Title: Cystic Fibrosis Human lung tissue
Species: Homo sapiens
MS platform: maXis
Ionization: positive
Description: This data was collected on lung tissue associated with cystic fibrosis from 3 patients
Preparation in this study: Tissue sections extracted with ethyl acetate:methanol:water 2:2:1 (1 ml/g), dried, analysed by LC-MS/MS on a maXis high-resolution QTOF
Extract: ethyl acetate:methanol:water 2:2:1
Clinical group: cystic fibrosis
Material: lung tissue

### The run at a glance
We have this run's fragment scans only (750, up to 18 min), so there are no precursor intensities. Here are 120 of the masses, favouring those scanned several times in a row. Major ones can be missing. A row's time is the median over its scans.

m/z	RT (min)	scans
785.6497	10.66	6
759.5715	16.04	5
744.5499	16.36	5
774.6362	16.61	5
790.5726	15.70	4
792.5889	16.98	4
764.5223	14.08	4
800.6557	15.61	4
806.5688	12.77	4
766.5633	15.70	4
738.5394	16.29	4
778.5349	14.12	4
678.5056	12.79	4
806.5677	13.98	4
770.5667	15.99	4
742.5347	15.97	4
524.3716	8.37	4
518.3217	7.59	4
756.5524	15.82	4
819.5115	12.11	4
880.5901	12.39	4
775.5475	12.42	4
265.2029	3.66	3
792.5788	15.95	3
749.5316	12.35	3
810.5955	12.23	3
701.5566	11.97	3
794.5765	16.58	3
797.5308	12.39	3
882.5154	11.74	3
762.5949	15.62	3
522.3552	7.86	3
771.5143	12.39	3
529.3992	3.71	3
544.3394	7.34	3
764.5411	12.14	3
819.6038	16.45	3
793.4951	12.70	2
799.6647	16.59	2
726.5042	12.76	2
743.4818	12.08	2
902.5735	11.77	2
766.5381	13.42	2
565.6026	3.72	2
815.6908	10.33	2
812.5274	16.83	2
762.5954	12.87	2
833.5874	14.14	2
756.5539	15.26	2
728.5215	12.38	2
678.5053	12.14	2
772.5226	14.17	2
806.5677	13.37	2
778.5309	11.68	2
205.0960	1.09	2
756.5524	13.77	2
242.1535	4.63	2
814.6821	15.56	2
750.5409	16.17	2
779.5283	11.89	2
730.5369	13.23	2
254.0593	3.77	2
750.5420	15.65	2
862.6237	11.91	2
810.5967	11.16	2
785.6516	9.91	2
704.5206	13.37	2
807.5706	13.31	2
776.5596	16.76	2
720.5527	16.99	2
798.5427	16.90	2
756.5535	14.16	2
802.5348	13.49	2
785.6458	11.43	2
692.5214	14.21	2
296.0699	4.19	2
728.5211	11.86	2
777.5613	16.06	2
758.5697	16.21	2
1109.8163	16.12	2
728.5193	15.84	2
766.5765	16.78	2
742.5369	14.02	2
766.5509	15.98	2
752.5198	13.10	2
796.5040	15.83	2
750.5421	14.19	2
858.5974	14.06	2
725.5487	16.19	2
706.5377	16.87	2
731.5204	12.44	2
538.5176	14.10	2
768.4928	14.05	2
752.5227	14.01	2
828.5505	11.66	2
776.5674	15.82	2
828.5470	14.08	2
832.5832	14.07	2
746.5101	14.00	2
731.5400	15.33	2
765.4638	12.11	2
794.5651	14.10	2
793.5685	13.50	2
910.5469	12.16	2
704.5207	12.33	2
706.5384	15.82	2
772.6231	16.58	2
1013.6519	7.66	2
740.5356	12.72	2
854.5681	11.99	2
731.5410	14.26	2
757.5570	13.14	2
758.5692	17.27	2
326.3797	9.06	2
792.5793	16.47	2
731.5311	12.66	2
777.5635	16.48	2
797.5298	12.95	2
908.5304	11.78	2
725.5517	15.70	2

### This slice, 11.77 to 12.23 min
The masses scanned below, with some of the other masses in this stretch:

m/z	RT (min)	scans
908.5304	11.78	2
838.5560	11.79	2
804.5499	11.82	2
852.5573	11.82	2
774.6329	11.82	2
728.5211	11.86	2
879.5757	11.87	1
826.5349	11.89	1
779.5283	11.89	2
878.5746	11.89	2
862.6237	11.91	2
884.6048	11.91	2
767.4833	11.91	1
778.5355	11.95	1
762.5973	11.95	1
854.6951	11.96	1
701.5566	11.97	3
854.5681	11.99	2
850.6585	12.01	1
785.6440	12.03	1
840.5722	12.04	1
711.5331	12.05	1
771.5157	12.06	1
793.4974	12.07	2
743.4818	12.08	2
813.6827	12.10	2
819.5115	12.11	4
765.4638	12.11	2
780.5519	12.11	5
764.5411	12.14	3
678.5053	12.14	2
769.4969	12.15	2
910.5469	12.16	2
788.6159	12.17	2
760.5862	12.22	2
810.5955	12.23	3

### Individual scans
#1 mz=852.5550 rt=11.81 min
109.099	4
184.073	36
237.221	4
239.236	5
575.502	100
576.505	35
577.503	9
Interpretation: Ion formula probably C43H83NO13P+.
Peaks:
  m/z 575.502 C37H67O4+
  m/z 239.236 C16H31O+
  m/z 237.221 C16H29O+

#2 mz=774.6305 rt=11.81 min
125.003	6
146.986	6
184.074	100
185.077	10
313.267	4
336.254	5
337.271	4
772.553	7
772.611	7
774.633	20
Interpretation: Likely formula C44H88NO7P ([M+H]+, ion C44H89NO7P+). Class: Glycerophospholipids. This scan alone may not settle the call.
Peaks:
  m/z 774.633 C44H89NO7P+ precursor
  m/z 336.254 C20H34NO3+

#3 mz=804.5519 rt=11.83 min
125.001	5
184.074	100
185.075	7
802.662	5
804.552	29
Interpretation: [M+H]+ of PC 38:7, C46H78NO8P.

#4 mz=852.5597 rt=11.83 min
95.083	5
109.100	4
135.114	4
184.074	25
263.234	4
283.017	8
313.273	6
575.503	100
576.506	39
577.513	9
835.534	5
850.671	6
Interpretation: Level 3: PI 34:2 | C43H79O13P | [M+NH4]+. Only the total of carbons and double bonds is known.
Peaks:
  m/z 835.534 C43H80O13P+
  m/z 575.503 C37H67O4+
  m/z 313.273 C19H37O3+
  m/z 109.100 C8H13+

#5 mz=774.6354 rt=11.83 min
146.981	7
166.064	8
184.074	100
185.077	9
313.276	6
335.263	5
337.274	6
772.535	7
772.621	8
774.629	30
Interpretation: Likely formula C44H88NO7P ([M+H]+, ion C44H89NO7P+). Class: Glycerophospholipids.
Peaks:
  m/z 774.629 C44H89NO7P+ precursor
  m/z 337.274 C21H37O3+
  m/z 166.064 C5H13NO3P+

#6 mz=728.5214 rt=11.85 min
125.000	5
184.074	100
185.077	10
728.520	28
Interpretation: Likely formula C40H74NO8P ([M+H]+, ion C40H75NO8P+). Class: Glycerophospholipids.

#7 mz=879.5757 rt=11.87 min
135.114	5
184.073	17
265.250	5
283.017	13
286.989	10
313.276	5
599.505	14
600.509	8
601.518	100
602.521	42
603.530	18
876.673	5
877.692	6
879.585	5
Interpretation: Probably PI 36:3, C45H81O13P, as [M+NH4]+. What was isolated is the M+1 isotope of that ion.

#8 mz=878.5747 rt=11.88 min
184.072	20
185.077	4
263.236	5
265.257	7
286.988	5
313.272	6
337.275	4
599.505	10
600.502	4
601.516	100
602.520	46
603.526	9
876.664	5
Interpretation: Likely formula C45H81O13P ([M+NH4]+, ion C45H85NO13P+). Class: Glycerophospholipids.
Peaks:
  m/z 601.516 C39H69O4+
  m/z 600.502 C38H66NO4+
  m/z 599.505 C39H67O4+
  m/z 337.275 C21H37O3+
  m/z 313.272 C19H37O3+
  m/z 263.236 C18H31O+

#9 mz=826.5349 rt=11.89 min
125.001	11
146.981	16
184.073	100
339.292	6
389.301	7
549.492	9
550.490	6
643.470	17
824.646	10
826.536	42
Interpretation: Composition C46H78NNaO8P+; not identified further. Class: Glycerophospholipids. Another ion of the same compound would help confirm this.
Peaks:
  m/z 826.536 C46H78NNaO8P+ precursor
  m/z 389.301 C23H42NaO3+

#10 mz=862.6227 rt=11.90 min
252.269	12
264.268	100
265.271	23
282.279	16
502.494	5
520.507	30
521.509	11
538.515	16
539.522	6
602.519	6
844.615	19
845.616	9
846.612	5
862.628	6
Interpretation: A weak lead: Hex2Cer 34:1;O2, C46H87NO13, [M+H]+.
Peaks:
  m/z 862.628 C46H88NO13+ precursor
  m/z 844.615 C46H86NO12+
  m/z 520.507 C34H66NO2+
  m/z 282.279 C18H36NO+
  m/z 264.268 C18H34N+
  m/z 252.269 C17H34N+

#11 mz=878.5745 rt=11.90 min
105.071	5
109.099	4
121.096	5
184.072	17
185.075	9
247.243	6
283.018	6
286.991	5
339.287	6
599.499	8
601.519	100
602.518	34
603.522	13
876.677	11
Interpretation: Level 3: PI 36:3 | C45H81O13P | [M+NH4]+.
Peaks:
  m/z 601.519 C39H69O4+
  m/z 599.499 C39H67O4+
  m/z 339.287 C21H39O3+
  m/z 247.243 C18H31+
  m/z 105.071 C8H9+

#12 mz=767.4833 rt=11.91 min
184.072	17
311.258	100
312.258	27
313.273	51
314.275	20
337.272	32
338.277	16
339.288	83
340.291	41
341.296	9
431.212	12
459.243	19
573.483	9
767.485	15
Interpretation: Likely formula C40H73O10P ([M+Na]+, ion C40H73NaO10P+). Class: Glycerophospholipids.
Peaks:
  m/z 767.485 C40H73NaO10P+ precursor
  m/z 313.273 C19H37O3+

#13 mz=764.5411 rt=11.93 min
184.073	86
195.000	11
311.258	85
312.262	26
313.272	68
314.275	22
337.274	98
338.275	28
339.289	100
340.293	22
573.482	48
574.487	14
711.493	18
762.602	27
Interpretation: Ion formula probably C40H79NO10P+. Class: Glycerophospholipids.
Peaks:
  m/z 711.493 C40H72O8P+
  m/z 339.289 C21H39O3+
  m/z 337.274 C21H37O3+
  m/z 313.272 C19H37O3+
  m/z 311.258 C19H35O3+

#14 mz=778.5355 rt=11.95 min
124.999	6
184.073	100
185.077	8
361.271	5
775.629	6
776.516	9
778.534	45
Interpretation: Level 3: PC 36:6 | C44H76NO8P | [M+H]+.
Peaks:
  m/z 778.534 C44H77NO8P+ precursor
  m/z 361.271 C23H37O3+

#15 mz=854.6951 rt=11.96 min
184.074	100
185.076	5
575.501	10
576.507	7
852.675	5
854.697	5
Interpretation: Likely formula C50H96NO7P ([M+H]+, ion C50H97NO7P+).
Peaks:
  m/z 854.697 C50H97NO7P+ precursor
  m/z 575.501 C37H67O4+

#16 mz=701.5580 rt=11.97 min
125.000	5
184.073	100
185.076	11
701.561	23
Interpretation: [M+H]+ of SM 34:2;O2, C39H77N2O6P.

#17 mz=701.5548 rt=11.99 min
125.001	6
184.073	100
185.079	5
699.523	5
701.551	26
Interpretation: sphingomyelin; SM 34:2;O2; C39H77N2O6P; [M+H]+.

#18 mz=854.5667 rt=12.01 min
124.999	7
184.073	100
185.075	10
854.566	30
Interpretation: Fragments are those of a phosphatidylcholine. Mass fits PC 42:10, C50H80NO8P, as [M+H]+.

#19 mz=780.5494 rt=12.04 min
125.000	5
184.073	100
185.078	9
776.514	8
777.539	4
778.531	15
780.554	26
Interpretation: Likely formula C44H78NO8P ([M+H]+, ion C44H79NO8P+). Class: Glycerophospholipids.

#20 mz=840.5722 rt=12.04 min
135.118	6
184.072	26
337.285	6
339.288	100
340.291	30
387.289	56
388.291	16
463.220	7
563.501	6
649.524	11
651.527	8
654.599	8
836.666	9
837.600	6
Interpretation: Composition C46H83NO10P+; not identified further. Class: Glycerophospholipids.
Peaks:
  m/z 563.501 C36H67O4+
  m/z 387.289 C25H39O3+
  m/z 339.288 C21H39O3+
  m/z 337.285 C18H42O3P+
  m/z 135.118 C10H15+

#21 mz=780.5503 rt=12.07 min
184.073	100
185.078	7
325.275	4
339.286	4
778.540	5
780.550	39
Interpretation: phosphatidylcholine; PC 36:5; C44H78NO8P; [M+H]+.
Peaks:
  m/z 780.550 C44H79NO8P+ precursor
  m/z 325.275 C20H37O3+

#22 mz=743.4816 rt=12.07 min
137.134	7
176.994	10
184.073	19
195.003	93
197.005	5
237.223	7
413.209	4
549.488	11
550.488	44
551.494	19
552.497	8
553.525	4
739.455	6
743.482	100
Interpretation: Likely formula C38H73O10P ([M+Na]+, ion C38H73NaO10P+). This scan alone may not settle the call.
Peaks:
  m/z 743.482 C38H73NaO10P+ precursor
  m/z 413.209 C19H35NaO6P+
  m/z 237.223 C16H29O+
  m/z 195.003 C3H9NaO6P+

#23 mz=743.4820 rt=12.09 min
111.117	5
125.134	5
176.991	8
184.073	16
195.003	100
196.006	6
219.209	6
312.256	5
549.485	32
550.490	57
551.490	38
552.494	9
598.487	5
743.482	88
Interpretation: Likely formula C38H73O10P ([M+Na]+, ion C38H73NaO10P+).
Peaks:
  m/z 743.482 C38H73NaO10P+ precursor
  m/z 195.003 C3H9NaO6P+
  m/z 176.991 C3H7NaO5P+
  m/z 111.117 C8H15+

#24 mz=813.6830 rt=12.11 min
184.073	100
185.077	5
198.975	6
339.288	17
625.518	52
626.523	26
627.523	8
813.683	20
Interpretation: Fragments are those of a sphingomyelin. Mass fits SM 42:2;O2, C47H93N2O6P, as [M+H]+.
Peaks:
  m/z 813.683 C47H94N2O6P+ precursor
  m/z 339.288 C21H39O3+

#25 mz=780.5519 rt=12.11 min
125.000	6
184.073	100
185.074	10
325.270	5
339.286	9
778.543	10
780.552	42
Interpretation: Fragments are those of a phosphatidylcholine. Mass fits PC 36:5, C44H78NO8P, as [M+H]+.

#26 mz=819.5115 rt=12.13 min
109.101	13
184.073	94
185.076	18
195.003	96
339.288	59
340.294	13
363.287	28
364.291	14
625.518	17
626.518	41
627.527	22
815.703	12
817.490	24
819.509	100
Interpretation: Fragments with one fitting formula: 109.101 C8H13+.

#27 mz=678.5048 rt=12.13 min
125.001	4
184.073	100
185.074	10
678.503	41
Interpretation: Likely formula C36H72NO8P ([M+H]+, ion C36H73NO8P+). Class: Glycerophospholipids.

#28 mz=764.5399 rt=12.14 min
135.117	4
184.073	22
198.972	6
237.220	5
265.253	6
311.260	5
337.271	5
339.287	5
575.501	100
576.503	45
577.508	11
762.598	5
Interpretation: Level 3: PG 34:2 | C40H75O10P | [M+NH4]+.
Peaks:
  m/z 575.501 C37H67O4+
  m/z 337.271 C21H37O3+
  m/z 311.260 C19H35O3+
  m/z 265.253 C18H33O+
  m/z 237.220 C16H29O+
  m/z 135.117 C10H15+

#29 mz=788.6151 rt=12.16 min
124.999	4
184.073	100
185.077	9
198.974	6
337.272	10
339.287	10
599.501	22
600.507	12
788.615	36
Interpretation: PC 36:1, C44H86NO8P, [M+H]+; phosphatidylcholine by its class-specific fragments.
Peaks:
  m/z 788.615 C44H87NO8P+ precursor
  m/z 600.507 C35H71NO4P+
  m/z 339.287 C21H39O3+
  m/z 337.272 C21H37O3+

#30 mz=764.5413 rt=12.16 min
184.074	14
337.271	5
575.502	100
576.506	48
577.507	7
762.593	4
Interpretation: Level 3: PG 34:2 | C40H75O10P | [M+NH4]+.
Peaks:
  m/z 575.502 C37H67O4+

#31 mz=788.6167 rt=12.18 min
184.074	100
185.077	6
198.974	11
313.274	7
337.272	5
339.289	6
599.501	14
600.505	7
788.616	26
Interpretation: PC 36:1, C44H86NO8P, [M+H]+; phosphatidylcholine by its class-specific fragments.
Peaks:
  m/z 788.616 C44H87NO8P+ precursor
  m/z 339.289 C21H39O3+
  m/z 337.272 C21H37O3+
  m/z 313.274 C19H37O3+

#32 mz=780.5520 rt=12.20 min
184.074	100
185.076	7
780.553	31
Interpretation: [M+H]+ of PC 36:5, C44H78NO8P (rule-based lipid annotation).

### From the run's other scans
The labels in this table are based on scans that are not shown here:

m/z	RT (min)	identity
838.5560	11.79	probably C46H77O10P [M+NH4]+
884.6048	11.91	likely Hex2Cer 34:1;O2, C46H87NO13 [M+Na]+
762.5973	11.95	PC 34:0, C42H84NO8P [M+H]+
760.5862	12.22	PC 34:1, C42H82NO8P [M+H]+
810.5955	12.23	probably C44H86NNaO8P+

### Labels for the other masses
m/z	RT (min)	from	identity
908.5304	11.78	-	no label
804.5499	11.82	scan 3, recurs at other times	PC 38:7, C46H78NO8P [M+H]+ (perhaps background, or a peak's tail)
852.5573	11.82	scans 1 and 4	PI 34:2, C43H79O13P [M+NH4]+
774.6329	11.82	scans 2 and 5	probably C44H88NO7P [M+H]+
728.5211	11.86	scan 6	probably C40H74NO8P [M+H]+
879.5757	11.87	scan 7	perhaps an isotope peak of C45H85NO13P+
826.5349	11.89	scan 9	probably C46H78NNaO8P+
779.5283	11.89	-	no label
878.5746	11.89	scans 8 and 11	PI 36:3, C45H81O13P [M+NH4]+
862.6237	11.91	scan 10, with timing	probably [M+H]+ of the molecule that gives 884.6048 (likely Hex2Cer 34:1;O2)
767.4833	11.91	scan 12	probably C40H73O10P [M+Na]+
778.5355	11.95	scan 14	PC 36:6, C44H76NO8P [M+H]+
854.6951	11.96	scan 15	probably C50H96NO7P [M+H]+
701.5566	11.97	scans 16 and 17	SM 34:2;O2, C39H77N2O6P [M+H]+
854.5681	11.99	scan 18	PC 42:10, C50H80NO8P [M+H]+
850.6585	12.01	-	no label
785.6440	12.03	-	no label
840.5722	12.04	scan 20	C46H83NO10P+
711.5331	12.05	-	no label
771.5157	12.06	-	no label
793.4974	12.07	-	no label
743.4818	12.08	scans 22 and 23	probably C38H73O10P [M+Na]+
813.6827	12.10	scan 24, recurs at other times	SM 42:2;O2, C47H93N2O6P [M+H]+ (perhaps background, or a peak's tail)
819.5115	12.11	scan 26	no label
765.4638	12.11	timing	probably [M+2Na-H]+ of the molecule that gives 743.4818 (C38H73O10P)
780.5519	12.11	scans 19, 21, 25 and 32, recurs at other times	PC 36:5, C44H78NO8P [M+H]+ (perhaps background, or a peak's tail)
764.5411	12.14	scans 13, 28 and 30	PG 34:2 or its isomer BMP, C40H75O10P [M+NH4]+
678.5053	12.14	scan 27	probably C36H72NO8P [M+H]+
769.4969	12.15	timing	probably [M+Na]+ of the molecule that gives 764.5411 (PG 34:2 or its isomer BMP)
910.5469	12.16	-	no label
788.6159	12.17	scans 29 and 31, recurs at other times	PC 36:1, C44H86NO8P [M+H]+ (perhaps background, or a peak's tail)

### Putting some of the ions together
- At 11.91 min, 2 masses probably come from one molecule, likely Hex2Cer 34:1;O2 (C46H87NO13): 884.6048 [M+Na]+ and 862.6237 [M+H]+.
- At 12.08 min, 2 masses probably come from one molecule, C38H73O10P: 743.4818 [M+Na]+ and 765.4638 [M+2Na-H]+.
- At 12.14 min, 2 masses probably come from one molecule, PG 34:2 or its isomer BMP (C40H75O10P): 764.5411 [M+NH4]+ and 769.4969 [M+Na]+.